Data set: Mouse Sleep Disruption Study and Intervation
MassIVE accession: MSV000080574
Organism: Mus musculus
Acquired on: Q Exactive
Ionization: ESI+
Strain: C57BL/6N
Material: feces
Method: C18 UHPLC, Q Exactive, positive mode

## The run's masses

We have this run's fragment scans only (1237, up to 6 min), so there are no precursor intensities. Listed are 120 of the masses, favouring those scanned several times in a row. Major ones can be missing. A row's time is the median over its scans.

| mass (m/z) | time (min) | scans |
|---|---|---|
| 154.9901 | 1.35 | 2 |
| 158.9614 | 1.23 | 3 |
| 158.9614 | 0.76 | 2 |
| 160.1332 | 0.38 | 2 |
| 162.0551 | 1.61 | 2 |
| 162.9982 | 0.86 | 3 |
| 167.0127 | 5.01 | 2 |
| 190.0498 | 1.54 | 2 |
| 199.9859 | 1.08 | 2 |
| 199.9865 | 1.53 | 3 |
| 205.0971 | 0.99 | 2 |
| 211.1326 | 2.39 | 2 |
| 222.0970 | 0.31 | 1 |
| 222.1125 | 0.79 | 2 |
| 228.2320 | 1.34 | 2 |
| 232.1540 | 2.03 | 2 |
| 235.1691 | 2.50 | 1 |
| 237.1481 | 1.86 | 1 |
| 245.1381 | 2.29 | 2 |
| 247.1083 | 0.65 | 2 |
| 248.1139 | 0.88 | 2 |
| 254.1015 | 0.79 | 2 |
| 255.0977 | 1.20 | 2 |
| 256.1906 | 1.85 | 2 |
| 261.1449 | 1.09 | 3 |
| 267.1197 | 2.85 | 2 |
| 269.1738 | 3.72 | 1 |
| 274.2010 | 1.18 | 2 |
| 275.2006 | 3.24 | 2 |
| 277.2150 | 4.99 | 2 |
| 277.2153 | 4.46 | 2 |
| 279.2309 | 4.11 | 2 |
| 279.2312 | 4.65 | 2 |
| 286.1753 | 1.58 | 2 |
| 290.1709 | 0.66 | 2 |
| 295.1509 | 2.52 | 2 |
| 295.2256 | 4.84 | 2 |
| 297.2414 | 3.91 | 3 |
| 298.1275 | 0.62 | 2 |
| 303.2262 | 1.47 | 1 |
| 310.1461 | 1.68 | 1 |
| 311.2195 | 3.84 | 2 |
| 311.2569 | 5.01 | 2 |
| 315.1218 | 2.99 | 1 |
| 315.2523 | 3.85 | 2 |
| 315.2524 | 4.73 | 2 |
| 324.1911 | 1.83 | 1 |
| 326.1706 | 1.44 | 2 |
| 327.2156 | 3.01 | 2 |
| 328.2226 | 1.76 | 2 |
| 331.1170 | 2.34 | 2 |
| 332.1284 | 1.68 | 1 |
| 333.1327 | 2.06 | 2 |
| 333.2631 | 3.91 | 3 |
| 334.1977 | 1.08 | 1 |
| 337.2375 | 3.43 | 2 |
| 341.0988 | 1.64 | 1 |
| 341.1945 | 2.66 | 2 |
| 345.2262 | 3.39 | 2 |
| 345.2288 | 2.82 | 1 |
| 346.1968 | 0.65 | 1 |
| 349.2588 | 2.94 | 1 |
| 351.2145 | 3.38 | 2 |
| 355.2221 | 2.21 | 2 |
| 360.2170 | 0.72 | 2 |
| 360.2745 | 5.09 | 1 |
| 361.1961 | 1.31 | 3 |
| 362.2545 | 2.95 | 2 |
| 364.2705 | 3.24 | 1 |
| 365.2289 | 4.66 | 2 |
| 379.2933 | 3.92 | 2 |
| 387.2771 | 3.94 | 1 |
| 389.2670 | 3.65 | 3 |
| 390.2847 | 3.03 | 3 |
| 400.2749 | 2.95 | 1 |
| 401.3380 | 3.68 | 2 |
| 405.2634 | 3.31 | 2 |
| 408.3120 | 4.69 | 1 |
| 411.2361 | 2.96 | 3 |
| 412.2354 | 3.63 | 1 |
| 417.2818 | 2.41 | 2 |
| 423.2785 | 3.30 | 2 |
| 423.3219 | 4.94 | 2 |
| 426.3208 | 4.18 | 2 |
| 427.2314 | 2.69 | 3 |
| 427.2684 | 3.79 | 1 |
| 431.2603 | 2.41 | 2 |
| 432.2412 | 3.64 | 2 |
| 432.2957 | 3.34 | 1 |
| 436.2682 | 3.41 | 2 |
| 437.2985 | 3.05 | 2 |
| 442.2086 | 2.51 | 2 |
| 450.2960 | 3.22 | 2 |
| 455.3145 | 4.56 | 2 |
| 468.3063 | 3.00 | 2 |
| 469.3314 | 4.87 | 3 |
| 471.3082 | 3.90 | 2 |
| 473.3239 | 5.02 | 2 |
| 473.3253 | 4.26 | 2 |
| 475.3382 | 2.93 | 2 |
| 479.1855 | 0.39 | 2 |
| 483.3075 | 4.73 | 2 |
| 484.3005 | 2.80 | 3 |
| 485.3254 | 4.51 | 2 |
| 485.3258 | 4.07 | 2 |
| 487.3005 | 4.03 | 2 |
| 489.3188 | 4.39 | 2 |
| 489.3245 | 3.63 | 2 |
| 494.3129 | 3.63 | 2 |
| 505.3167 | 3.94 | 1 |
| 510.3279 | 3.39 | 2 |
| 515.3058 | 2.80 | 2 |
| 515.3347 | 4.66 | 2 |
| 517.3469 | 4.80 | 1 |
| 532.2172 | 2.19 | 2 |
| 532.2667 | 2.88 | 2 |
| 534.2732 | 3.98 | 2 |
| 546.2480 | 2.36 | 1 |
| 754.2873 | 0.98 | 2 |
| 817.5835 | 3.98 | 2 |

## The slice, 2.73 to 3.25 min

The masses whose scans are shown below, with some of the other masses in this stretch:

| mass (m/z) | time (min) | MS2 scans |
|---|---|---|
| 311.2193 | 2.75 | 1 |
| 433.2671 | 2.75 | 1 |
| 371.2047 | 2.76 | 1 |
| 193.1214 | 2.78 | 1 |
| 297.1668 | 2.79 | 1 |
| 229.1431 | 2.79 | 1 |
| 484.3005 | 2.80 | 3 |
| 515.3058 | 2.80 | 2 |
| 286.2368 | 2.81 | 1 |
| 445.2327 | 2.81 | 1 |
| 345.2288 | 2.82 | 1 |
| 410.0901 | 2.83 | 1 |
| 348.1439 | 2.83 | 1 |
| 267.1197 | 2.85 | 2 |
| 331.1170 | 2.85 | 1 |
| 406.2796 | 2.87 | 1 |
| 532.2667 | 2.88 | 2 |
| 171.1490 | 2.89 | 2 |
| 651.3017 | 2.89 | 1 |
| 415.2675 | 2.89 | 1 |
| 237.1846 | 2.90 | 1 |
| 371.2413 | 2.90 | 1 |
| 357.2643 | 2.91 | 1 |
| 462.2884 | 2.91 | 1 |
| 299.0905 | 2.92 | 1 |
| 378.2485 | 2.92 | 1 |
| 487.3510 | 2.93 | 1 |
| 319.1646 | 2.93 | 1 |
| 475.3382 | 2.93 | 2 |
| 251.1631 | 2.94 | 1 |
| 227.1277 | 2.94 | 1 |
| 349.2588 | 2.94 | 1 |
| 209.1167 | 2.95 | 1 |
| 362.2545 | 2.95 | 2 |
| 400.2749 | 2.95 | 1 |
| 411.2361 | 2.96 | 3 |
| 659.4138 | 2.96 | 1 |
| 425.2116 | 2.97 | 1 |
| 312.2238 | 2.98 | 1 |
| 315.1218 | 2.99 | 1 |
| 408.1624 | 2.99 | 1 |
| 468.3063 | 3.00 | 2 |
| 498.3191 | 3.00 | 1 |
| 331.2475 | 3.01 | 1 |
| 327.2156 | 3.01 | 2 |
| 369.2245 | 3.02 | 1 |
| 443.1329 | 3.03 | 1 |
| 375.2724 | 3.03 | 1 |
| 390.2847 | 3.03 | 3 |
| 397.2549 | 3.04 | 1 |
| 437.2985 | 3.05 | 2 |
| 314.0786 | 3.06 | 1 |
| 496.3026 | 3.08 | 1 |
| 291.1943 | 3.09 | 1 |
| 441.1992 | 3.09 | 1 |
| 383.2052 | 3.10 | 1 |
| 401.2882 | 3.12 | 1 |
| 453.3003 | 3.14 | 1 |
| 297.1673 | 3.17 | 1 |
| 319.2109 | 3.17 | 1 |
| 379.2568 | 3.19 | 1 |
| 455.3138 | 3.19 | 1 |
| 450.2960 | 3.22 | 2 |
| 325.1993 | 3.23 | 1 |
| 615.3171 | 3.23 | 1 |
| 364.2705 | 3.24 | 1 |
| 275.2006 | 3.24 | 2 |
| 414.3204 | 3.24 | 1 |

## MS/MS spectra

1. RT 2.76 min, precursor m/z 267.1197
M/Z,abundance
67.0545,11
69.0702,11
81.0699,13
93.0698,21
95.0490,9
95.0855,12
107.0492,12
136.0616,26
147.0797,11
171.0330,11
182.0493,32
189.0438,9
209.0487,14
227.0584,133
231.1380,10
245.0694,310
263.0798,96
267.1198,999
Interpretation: Tentative composition C12H20NaO5+. Another ion of the same compound would help confirm this.

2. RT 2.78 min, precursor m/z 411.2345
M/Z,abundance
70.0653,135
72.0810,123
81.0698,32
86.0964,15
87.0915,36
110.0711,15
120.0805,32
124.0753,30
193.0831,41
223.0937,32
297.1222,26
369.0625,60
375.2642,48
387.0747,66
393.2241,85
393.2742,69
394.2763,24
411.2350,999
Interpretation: Losses from the precursor: H2O to 393.2241. By mass alone: 120.0805 C8H10N+, 87.0915 C4H11N2+, 86.0964 C5H12N+, 81.0698 C6H9+, 72.0810 C4H10N+, 70.0653 C4H8N+. Candidate ion formulas, none certain: C17H35N2O9+ 0.27. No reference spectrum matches.

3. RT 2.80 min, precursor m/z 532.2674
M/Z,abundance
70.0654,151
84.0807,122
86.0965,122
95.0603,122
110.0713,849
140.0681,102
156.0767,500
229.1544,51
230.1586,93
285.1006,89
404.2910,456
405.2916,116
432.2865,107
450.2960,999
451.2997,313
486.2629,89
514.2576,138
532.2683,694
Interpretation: Losses from the precursor: H2O to 514.2576. By mass alone: 95.0603 C5H7N2+, 86.0965 C5H12N+, 84.0807 C5H10N+, 70.0654 C4H8N+. No formula scored well. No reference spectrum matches.

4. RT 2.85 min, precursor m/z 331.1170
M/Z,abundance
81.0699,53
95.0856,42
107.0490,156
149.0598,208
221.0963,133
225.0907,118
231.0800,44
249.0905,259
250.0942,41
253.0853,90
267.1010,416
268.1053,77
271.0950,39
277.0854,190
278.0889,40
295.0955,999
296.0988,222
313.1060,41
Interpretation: Ion C18H19O6+, likely [M+H]+ of C18H18O6; structure open.
Assigned peaks:
313.1060 = C18H17O5+ (loss of H2O)
295.0955 = C18H15O4+ (loss of 2 H2O)
277.0854 = C18H13O3+ (loss of 3 H2O)
267.1010 = C17H15O3+ (loss of CH2O2 + H2O)
253.0853 = C16H13O3+ (loss of C2H6O3)
249.0905 = C17H13O2+
231.0800 = C17H11O+
225.0907 = C15H13O2+
221.0963 = C16H13O+
149.0598 = C9H9O2+
107.0490 = C7H7O+
95.0856 = C7H11+
81.0699 = C6H9+
Possible structures for C18H18O6 [M+H]+ (probability):
O=C(O)CCc1ccc(O)c(-c2cc(CCC(=O)O)ccc2O)c1: 0.26
O=C(O)CCc1ccc(Oc2cc(CCC(=O)O)ccc2O)cc1: 0.08
other: 0.66

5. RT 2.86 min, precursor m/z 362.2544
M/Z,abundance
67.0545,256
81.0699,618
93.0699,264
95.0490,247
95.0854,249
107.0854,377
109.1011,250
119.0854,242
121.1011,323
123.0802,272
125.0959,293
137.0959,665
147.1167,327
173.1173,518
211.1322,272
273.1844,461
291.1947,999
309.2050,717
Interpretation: The ion is C18H36NO6+.
Assigned peaks:
309.2050 = C18H29O4+ (loss of 2 H2O + NH3)
291.1947 = C18H27O3+
273.1844 = C18H25O2+
173.1173 = C9H17O3+
147.1167 = C11H15+
137.0959 = C9H13O+
125.0959 = C8H13O+
123.0802 = C8H11O+
119.0854 = C9H11+
109.1011 = C8H13+
107.0854 = C8H11+
95.0854 = C7H11+
95.0490 = C6H7O+
93.0699 = C7H9+
81.0699 = C6H9+
67.0545 = C5H7+

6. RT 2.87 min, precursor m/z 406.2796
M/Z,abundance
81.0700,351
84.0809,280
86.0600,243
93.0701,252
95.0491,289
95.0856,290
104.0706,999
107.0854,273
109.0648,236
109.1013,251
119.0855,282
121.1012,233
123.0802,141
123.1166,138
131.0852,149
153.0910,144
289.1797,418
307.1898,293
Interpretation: Tentative composition C20H40NO7+. Another ion of the same compound would help confirm this.
Assigned peaks:
307.1898 = C18H27O4+
289.1797 = C18H25O3+
153.0910 = C9H13O2+
131.0852 = C10H11+
123.1166 = C9H15+
123.0802 = C8H11O+
119.0855 = C9H11+
109.1013 = C8H13+
109.0648 = C7H9O+
107.0854 = C8H11+
95.0856 = C7H11+
95.0491 = C6H7O+
93.0701 = C7H9+
81.0700 = C6H9+

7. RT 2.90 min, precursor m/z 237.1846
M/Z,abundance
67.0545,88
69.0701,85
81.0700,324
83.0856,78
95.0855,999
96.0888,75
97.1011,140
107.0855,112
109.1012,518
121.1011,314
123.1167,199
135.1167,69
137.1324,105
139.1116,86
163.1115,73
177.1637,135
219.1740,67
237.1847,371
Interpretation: Ion C15H25O2+, likely [M+H]+ of C15H24O2; structure open.
Assigned peaks:
237.1847 = C15H25O2+ precursor
219.1740 = C15H23O+ (loss of H2O)
177.1637 = C13H21+ (loss of C2H4O2)
163.1115 = C11H15O+ (loss of C4H10O)
139.1116 = C9H15O+ (loss of C6H10O)
137.1324 = C10H17+
135.1167 = C10H15+
123.1167 = C9H15+
109.1012 = C8H13+
107.0855 = C8H11+
97.1011 = C7H13+
95.0855 = C7H11+
83.0856 = C6H11+
81.0700 = C6H9+
69.0701 = C5H9+
67.0545 = C5H7+

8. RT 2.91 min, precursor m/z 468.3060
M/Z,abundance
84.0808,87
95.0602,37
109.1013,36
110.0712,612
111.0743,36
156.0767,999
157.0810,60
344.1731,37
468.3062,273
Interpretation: Ion C24H42N3O6+, likely [M+H]+ of C24H41N3O6; structure open. Likely class: Carboxylic acids and derivatives.
Assigned peaks:
468.3062 = C24H42N3O6+ precursor
156.0767 = C6H10N3O2+
110.0712 = C5H8N3+
84.0808 = C5H10N+

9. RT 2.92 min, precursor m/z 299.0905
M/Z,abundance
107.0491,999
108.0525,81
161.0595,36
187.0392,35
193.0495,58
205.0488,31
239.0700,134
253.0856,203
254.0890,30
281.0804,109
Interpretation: The ion is C17H15O5+.
Assigned peaks:
281.0804 = C17H13O4+ (loss of H2O)
253.0856 = C16H13O3+ (loss of CH2O2)
239.0700 = C15H11O3+ (loss of C2H4O2)
193.0495 = C10H9O4+
107.0491 = C7H7O+

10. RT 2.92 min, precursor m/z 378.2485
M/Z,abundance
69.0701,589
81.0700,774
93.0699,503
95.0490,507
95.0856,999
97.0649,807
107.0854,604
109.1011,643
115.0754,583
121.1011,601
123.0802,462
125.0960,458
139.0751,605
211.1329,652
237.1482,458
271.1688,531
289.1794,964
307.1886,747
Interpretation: The ion is C18H36NO7+.
Assigned peaks:
307.1886 = C18H27O4+
289.1794 = C18H25O3+
139.0751 = C8H11O2+
125.0960 = C8H13O+
123.0802 = C8H11O+
115.0754 = C6H11O2+
109.1011 = C8H13+
107.0854 = C8H11+
97.0649 = C6H9O+
95.0856 = C7H11+
95.0490 = C6H7O+
93.0699 = C7H9+
81.0700 = C6H9+
69.0701 = C5H9+

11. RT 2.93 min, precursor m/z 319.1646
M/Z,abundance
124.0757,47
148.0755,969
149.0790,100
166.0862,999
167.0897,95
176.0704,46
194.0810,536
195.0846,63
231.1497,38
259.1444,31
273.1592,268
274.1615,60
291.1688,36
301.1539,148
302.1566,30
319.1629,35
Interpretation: Ion C17H23N2O4+, likely [M+H]+ of C17H22N2O4; structure open.
Assigned peaks:
319.1629 = C17H23N2O4+ precursor
301.1539 = C17H21N2O3+ (loss of H2O)
273.1592 = C16H21N2O2+ (loss of CH2O2)
194.0810 = C10H12NO3+
176.0704 = C10H10NO2+
166.0862 = C9H12NO2+
148.0755 = C9H10NO+
124.0757 = C7H10NO+

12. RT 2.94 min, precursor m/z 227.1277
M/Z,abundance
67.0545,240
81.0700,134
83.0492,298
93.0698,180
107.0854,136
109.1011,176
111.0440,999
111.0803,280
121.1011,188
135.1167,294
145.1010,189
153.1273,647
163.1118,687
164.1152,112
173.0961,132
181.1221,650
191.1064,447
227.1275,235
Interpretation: The ion is C12H19O4+. May be an in-source fragment.
Assigned peaks:
227.1275 = C12H19O4+ precursor
191.1064 = C12H15O2+ (loss of 2 H2O)
181.1221 = C11H17O2+ (loss of CH2O2)
173.0961 = C12H13O+ (loss of 3 H2O)
163.1118 = C11H15O+ (loss of CH2O2 + H2O)
153.1273 = C10H17O+ (loss of C2H2O3)
145.1010 = C11H13+
135.1167 = C10H15+ (loss of C2H4O4)
111.0803 = C7H11O+
111.0440 = C6H7O2+
109.1011 = C8H13+
107.0854 = C8H11+
93.0698 = C7H9+
83.0492 = C5H7O+
81.0700 = C6H9+
67.0545 = C5H7+

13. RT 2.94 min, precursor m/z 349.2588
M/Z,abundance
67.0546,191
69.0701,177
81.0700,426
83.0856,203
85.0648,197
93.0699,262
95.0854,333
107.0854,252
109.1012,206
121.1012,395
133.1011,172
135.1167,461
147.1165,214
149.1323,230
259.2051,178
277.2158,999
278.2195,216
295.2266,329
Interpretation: Ion C18H37O6+, likely [M+H]+ of C18H36O6; structure open. Likely class: Fatty Acyls.
Assigned peaks:
295.2266 = C18H31O3+ (loss of 3 H2O)
277.2158 = C18H29O2+
259.2051 = C18H27O+
149.1323 = C11H17+
147.1165 = C11H15+
135.1167 = C10H15+
109.1012 = C8H13+
107.0854 = C8H11+
95.0854 = C7H11+
93.0699 = C7H9+
85.0648 = C5H9O+
83.0856 = C6H11+
81.0700 = C6H9+
69.0701 = C5H9+
67.0546 = C5H7+
Possible structures for C18H36O6 [M+H]+ (probability):
9,10,12,13-Tetrahydroxyoctadecanoic acid, CCCCCC(O)C(O)CC(O)C(O)CCCCCCCC(=O)O: 0.19
O=C(O)CCCCCCCC(O)CCC(O)C(O)CCCCCO (in silico): 0.05
other: 0.76

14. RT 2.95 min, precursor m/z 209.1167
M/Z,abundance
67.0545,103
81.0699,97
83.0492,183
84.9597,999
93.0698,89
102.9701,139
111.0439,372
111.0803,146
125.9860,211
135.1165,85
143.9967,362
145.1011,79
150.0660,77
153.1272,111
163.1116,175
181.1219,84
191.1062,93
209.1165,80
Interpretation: Tentative composition C12H17O3+. May be an in-source fragment. Some main peaks are unassigned, so the spectrum may be mixed.

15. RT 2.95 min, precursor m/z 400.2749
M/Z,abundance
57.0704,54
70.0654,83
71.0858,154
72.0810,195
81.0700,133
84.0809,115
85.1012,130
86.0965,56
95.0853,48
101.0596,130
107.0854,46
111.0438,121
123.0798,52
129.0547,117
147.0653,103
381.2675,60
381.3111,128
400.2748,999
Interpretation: By mass alone: 107.0854 C8H11+, 95.0853 C7H11+, 86.0965 C5H12N+, 85.1012 C6H13+, 84.0809 C5H10N+, 81.0700 C6H9+, 72.0810 C4H10N+, 71.0858 C5H11+, 70.0654 C4H8N+, 57.0704 C4H9+. No formula scored well. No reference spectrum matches.

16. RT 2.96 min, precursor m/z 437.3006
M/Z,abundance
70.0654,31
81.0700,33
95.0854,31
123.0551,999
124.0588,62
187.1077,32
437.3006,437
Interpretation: Candidate ion formulas, none certain: C24H41N2O5+ 0.64. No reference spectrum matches.

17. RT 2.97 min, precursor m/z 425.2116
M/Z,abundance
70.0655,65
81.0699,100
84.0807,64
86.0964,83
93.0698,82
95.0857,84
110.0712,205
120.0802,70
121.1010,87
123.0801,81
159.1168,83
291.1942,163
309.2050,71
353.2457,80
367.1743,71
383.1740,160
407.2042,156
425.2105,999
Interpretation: Tentative composition C18H29N6O6+. This spectrum alone may not be enough to confirm it.
Assigned peaks:
425.2105 = C18H29N6O6+ precursor
407.2042 = C18H27N6O5+ (loss of H2O)
367.1743 = C15H23N6O5+ (loss of C3H6O)
159.1168 = C12H15+
123.0801 = C8H11O+
120.0802 = C8H10N+
110.0712 = C5H8N3+
95.0857 = C7H11+
93.0698 = C7H9+
86.0964 = C5H12N+
84.0807 = C5H10N+
81.0699 = C6H9+
70.0655 = C4H8N+
Possible structures for C18H28N6O6 [M+H]+ (probability):
Ser-Arg-Tyr, NC(N)=NCCCC(NC(=O)C(N)CO)C(=O)NC(Cc1ccc(O)cc1)C(=O)O: 0.16
other: 0.84

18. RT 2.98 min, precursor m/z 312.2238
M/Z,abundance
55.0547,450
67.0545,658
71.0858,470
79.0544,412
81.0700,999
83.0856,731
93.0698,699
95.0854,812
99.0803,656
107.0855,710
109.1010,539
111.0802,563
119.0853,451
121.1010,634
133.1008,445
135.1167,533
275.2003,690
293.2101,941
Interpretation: By mass alone: 109.1010 C8H13+, 107.0855 C8H11+, 95.0854 C7H11+, 93.0698 C7H9+, 83.0856 C6H11+, 81.0700 C6H9+, 79.0544 C6H7+, 71.0858 C5H11+, 67.0545 C5H7+, 55.0547 C4H7+. No formula scored well. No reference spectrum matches.

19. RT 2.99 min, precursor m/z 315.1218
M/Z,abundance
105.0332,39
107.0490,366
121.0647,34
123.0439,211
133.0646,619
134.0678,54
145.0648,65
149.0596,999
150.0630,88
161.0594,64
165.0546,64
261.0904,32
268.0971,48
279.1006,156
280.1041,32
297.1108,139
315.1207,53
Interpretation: Ion C18H19O5+, likely [M+H]+ of C18H18O5; structure open. Likely class: Furanoid lignans.
Assigned peaks:
315.1207 = C18H19O5+ precursor
297.1108 = C18H17O4+ (loss of H2O)
279.1006 = C18H15O3+ (loss of 2 H2O)
165.0546 = C9H9O3+
161.0594 = C10H9O2+
149.0596 = C9H9O2+
145.0648 = C10H9O+
133.0646 = C9H9O+
123.0439 = C7H7O2+
107.0490 = C7H7O+
Possible structures for C18H18O5 [M+H]+ (probability):
4-Hydroxyenterolactone, O=C1OCC(Cc2cccc(O)c2)C1Cc1ccc(O)c(O)c1: 0.23
4'-Hydroxyenterolactone, O=C1OCC(Cc2ccc(O)c(O)c2)C1Cc1cccc(O)c1: 0.20
5-Hydroxyenterolactone, O=C1OCC(Cc2cccc(O)c2)C1Cc1cc(O)cc(O)c1: 0.06
2'-Hydroxyenterolactone, O=C1OCC(Cc2cccc(O)c2O)C1Cc1cccc(O)c1: 0.05
other: 0.46

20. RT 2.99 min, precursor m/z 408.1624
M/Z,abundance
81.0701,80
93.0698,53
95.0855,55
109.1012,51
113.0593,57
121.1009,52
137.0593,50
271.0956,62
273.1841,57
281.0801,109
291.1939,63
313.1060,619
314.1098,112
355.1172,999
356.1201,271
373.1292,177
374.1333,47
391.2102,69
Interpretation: Ion C20H26NO8+, likely [M+NH4]+ of C20H22O8; structure open.
Assigned peaks:
373.1292 = C20H21O7+ (loss of H2O + NH3)
355.1172 = C20H19O6+ (loss of 2 H2O + NH3)
313.1060 = C18H17O5+
281.0801 = C17H13O4+
273.1841 = C18H25O2+
271.0956 = C16H15O4+
137.0593 = C8H9O2+
113.0593 = C6H9O2+
109.1012 = C8H13+
95.0855 = C7H11+
93.0698 = C7H9+
81.0701 = C6H9+
Possible structures for C20H22O8 [M+NH4]+ (probability):
COc1cc(CCC(=O)O)cc(-c2cc(CCC(=O)O)cc(OC)c2O)c1O: 0.43
COc1ccc(-c2c(C(=O)O)cc(OC)c(OC)c2OC)c(CCC(=O)O)c1: 0.05
other: 0.52

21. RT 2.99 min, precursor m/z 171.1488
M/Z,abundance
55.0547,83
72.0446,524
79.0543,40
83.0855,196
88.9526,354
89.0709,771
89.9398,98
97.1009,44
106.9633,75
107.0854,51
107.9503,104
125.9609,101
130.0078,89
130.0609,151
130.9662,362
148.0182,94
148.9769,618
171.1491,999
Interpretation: The ion is C9H19N2O+.

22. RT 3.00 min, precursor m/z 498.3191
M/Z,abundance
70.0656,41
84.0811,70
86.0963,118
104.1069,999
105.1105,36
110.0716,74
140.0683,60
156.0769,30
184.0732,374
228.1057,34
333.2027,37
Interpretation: Tentatively the lipid LPC 15:0;O (C23H48NO8P, [M+H]+). This scan alone may not settle the call.
Assigned peaks:
184.0732 = C5H15NO4P+
104.1069 = C5H14NO+
86.0963 = C5H12N+
84.0811 = C5H10N+
70.0656 = C4H8N+

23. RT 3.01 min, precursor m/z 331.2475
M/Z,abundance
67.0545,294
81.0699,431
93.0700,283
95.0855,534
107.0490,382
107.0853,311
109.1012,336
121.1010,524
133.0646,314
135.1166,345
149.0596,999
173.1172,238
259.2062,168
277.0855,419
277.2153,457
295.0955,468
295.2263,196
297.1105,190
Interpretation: Losses from the precursor: 2 H2O to 295.2263, 3 H2O to 277.2153. By mass alone: 135.1166 C10H15+, 109.1012 C8H13+, 107.0853 C8H11+, 95.0855 C7H11+, 93.0700 C7H9+, 81.0699 C6H9+, 67.0545 C5H7+. No formula scored well. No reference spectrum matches.

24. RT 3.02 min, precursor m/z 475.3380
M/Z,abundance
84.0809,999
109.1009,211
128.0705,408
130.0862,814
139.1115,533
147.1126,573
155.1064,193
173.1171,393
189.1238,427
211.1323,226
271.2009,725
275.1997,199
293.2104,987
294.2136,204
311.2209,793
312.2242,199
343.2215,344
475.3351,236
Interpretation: Tentative composition C24H47N2O7+.
Assigned peaks:
475.3351 = C24H47N2O7+ precursor
343.2215 = C17H31N2O5+
311.2209 = C18H31O4+
271.2009 = C14H27N2O3+
211.1323 = C12H19O3+
189.1238 = C8H17N2O3+
173.1171 = C9H17O3+
155.1064 = C9H15O2+
147.1126 = C6H15N2O2+
139.1115 = C9H15O+
130.0862 = C6H12NO2+
128.0705 = C6H10NO2+
109.1009 = C8H13+
84.0809 = C5H10N+

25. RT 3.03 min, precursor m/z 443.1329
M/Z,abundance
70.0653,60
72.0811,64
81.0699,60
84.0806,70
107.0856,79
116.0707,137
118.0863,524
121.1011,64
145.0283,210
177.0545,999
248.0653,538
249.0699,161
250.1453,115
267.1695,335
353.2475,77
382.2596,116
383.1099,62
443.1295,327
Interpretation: Ion C21H24NaO9+, likely [M+Na]+ of C21H24O9; structure open. This scan alone may not settle the call.
Assigned peaks:
443.1295 = C21H24NaO9+ precursor
383.1099 = C19H20NaO7+ (loss of C2H4O2)
177.0545 = C10H9O3+
145.0283 = C9H5O2+
107.0856 = C8H11+
81.0699 = C6H9+

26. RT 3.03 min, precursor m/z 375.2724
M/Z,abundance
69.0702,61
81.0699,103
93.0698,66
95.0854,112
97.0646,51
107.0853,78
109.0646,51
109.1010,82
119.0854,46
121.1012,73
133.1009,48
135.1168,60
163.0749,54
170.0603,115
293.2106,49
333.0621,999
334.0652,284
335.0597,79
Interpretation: By mass alone: 135.1168 C10H15+, 109.1010 C8H13+, 107.0853 C8H11+, 95.0854 C7H11+, 93.0698 C7H9+, 81.0699 C6H9+, 69.0702 C5H9+. No formula scored well. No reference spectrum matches.

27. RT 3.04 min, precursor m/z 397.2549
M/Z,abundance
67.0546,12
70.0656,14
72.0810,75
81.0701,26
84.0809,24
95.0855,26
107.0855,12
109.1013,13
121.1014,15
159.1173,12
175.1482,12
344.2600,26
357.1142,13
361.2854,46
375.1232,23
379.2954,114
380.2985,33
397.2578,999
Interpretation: By mass alone: 159.1173 C12H15+, 109.1013 C8H13+, 107.0855 C8H11+, 95.0855 C7H11+, 84.0809 C5H10N+, 81.0701 C6H9+, 72.0810 C4H10N+, 70.0656 C4H8N+, 67.0546 C5H7+. No formula scored well. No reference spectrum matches.

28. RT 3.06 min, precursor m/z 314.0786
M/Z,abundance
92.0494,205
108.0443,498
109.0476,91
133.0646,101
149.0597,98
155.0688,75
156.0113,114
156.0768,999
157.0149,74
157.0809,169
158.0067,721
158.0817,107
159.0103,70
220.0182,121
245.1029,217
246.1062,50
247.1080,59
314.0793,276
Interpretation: By mass alone: 158.0817 C7H12NO3+, 92.0494 C6H6N+. No formula scored well. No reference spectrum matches.

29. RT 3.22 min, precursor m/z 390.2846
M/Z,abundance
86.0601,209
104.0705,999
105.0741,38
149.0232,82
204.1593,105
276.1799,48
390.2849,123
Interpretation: Candidate ion formulas, none certain: C20H40NO6+ 0.78. Assuming C20H40NO6+: fragment formulas: 276.1799 C13H26NO5+, 204.1593 C10H22NO3+, 149.0232 C8H5O3+, 104.0705 C4H10NO2+, 86.0601 C4H8NO+. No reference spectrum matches.

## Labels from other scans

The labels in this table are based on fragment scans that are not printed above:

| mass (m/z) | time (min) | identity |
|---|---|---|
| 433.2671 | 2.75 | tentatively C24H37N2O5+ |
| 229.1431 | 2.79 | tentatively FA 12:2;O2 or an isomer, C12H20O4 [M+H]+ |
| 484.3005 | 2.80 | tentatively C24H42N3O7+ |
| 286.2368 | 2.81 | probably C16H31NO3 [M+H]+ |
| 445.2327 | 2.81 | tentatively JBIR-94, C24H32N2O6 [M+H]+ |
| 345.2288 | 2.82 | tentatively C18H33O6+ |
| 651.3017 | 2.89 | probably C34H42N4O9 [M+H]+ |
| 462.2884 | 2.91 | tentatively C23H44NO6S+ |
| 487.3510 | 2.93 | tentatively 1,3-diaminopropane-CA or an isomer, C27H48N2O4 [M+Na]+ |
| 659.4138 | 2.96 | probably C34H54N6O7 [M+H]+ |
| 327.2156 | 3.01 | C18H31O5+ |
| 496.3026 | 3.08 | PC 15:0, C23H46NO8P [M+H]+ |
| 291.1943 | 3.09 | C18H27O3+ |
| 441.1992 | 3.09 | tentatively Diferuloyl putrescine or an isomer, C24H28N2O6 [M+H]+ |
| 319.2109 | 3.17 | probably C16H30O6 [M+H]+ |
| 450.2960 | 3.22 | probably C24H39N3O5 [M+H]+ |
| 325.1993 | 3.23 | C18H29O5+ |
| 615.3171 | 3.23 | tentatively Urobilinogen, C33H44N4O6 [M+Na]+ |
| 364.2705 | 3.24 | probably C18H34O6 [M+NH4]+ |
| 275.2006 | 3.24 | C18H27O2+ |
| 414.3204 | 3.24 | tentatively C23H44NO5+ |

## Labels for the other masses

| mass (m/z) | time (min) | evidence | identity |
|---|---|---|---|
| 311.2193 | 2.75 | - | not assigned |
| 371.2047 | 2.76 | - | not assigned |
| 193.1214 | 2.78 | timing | probably [M+H-2H2O]+ of the molecule that gives 229.1431 (tentatively FA 12:2;O2 or an isomer) |
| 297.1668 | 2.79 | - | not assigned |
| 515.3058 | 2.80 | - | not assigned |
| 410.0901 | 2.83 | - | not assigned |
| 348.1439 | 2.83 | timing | probably [M+NH4]+ of the molecule that gives 331.1170 (C18H18O6) |
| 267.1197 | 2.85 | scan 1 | tentatively C12H20NaO5+ |
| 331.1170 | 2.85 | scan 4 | probably C18H18O6 [M+H]+ |
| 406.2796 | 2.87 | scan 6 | tentatively C20H40NO7+ |
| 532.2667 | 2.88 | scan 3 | not assigned |
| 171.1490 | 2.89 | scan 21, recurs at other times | probably C9H19N2O+ (perhaps background, or a peak's tail) |
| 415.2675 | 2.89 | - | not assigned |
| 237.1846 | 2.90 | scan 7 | probably C15H24O2 [M+H]+ |
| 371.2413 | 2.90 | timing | probably [M+Na]+ of the molecule that gives 349.2588 (C18H36O6) |
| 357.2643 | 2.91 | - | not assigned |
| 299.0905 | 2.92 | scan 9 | C17H15O5+ |
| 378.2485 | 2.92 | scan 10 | C18H36NO7+ |
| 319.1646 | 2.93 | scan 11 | probably C17H22N2O4 [M+H]+ |
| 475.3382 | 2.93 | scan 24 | tentatively C24H47N2O7+ |
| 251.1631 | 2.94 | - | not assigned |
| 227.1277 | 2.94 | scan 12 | C12H19O4+ |
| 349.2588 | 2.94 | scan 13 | probably C18H36O6 [M+H]+ |
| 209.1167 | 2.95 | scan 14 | tentatively C12H17O3+ (the spectrum may be mixed) |
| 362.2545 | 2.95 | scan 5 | C18H36NO6+ |
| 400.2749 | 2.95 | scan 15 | not assigned |
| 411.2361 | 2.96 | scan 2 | not assigned |
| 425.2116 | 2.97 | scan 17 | tentatively C18H29N6O6+ |
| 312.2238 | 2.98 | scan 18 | not assigned |
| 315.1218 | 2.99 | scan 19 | probably C18H18O5 [M+H]+ |
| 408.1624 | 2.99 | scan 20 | probably C20H22O8 [M+NH4]+ |
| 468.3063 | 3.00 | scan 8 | probably C24H41N3O6 [M+H]+ |
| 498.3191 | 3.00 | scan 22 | tentatively LPC 15:0;O, C23H48NO8P [M+H]+ |
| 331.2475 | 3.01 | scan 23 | not assigned |
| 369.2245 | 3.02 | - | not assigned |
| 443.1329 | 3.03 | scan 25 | probably C21H24O9 [M+Na]+ |
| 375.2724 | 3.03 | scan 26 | not assigned |
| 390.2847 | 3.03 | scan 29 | not assigned |
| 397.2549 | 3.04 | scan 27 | not assigned |
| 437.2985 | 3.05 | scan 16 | not assigned |
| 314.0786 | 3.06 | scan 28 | not assigned |
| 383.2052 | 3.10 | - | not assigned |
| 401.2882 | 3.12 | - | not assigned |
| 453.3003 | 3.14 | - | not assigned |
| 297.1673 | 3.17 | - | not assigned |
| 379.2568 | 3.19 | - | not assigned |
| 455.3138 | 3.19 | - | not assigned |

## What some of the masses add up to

- At 2.79 min, 2 masses probably come from one molecule, tentatively FA 12:2;O2 or an isomer (C12H20O4): 229.1431 [M+H]+ and 193.1214 [M+H-2H2O]+.
- At 2.85 min, 2 masses probably come from one molecule, C18H18O6: 331.1170 [M+H]+ and 348.1439 [M+NH4]+.
- At 2.94 min, 2 masses probably come from one molecule, C18H36O6: 349.2588 [M+H]+ and 371.2413 [M+Na]+.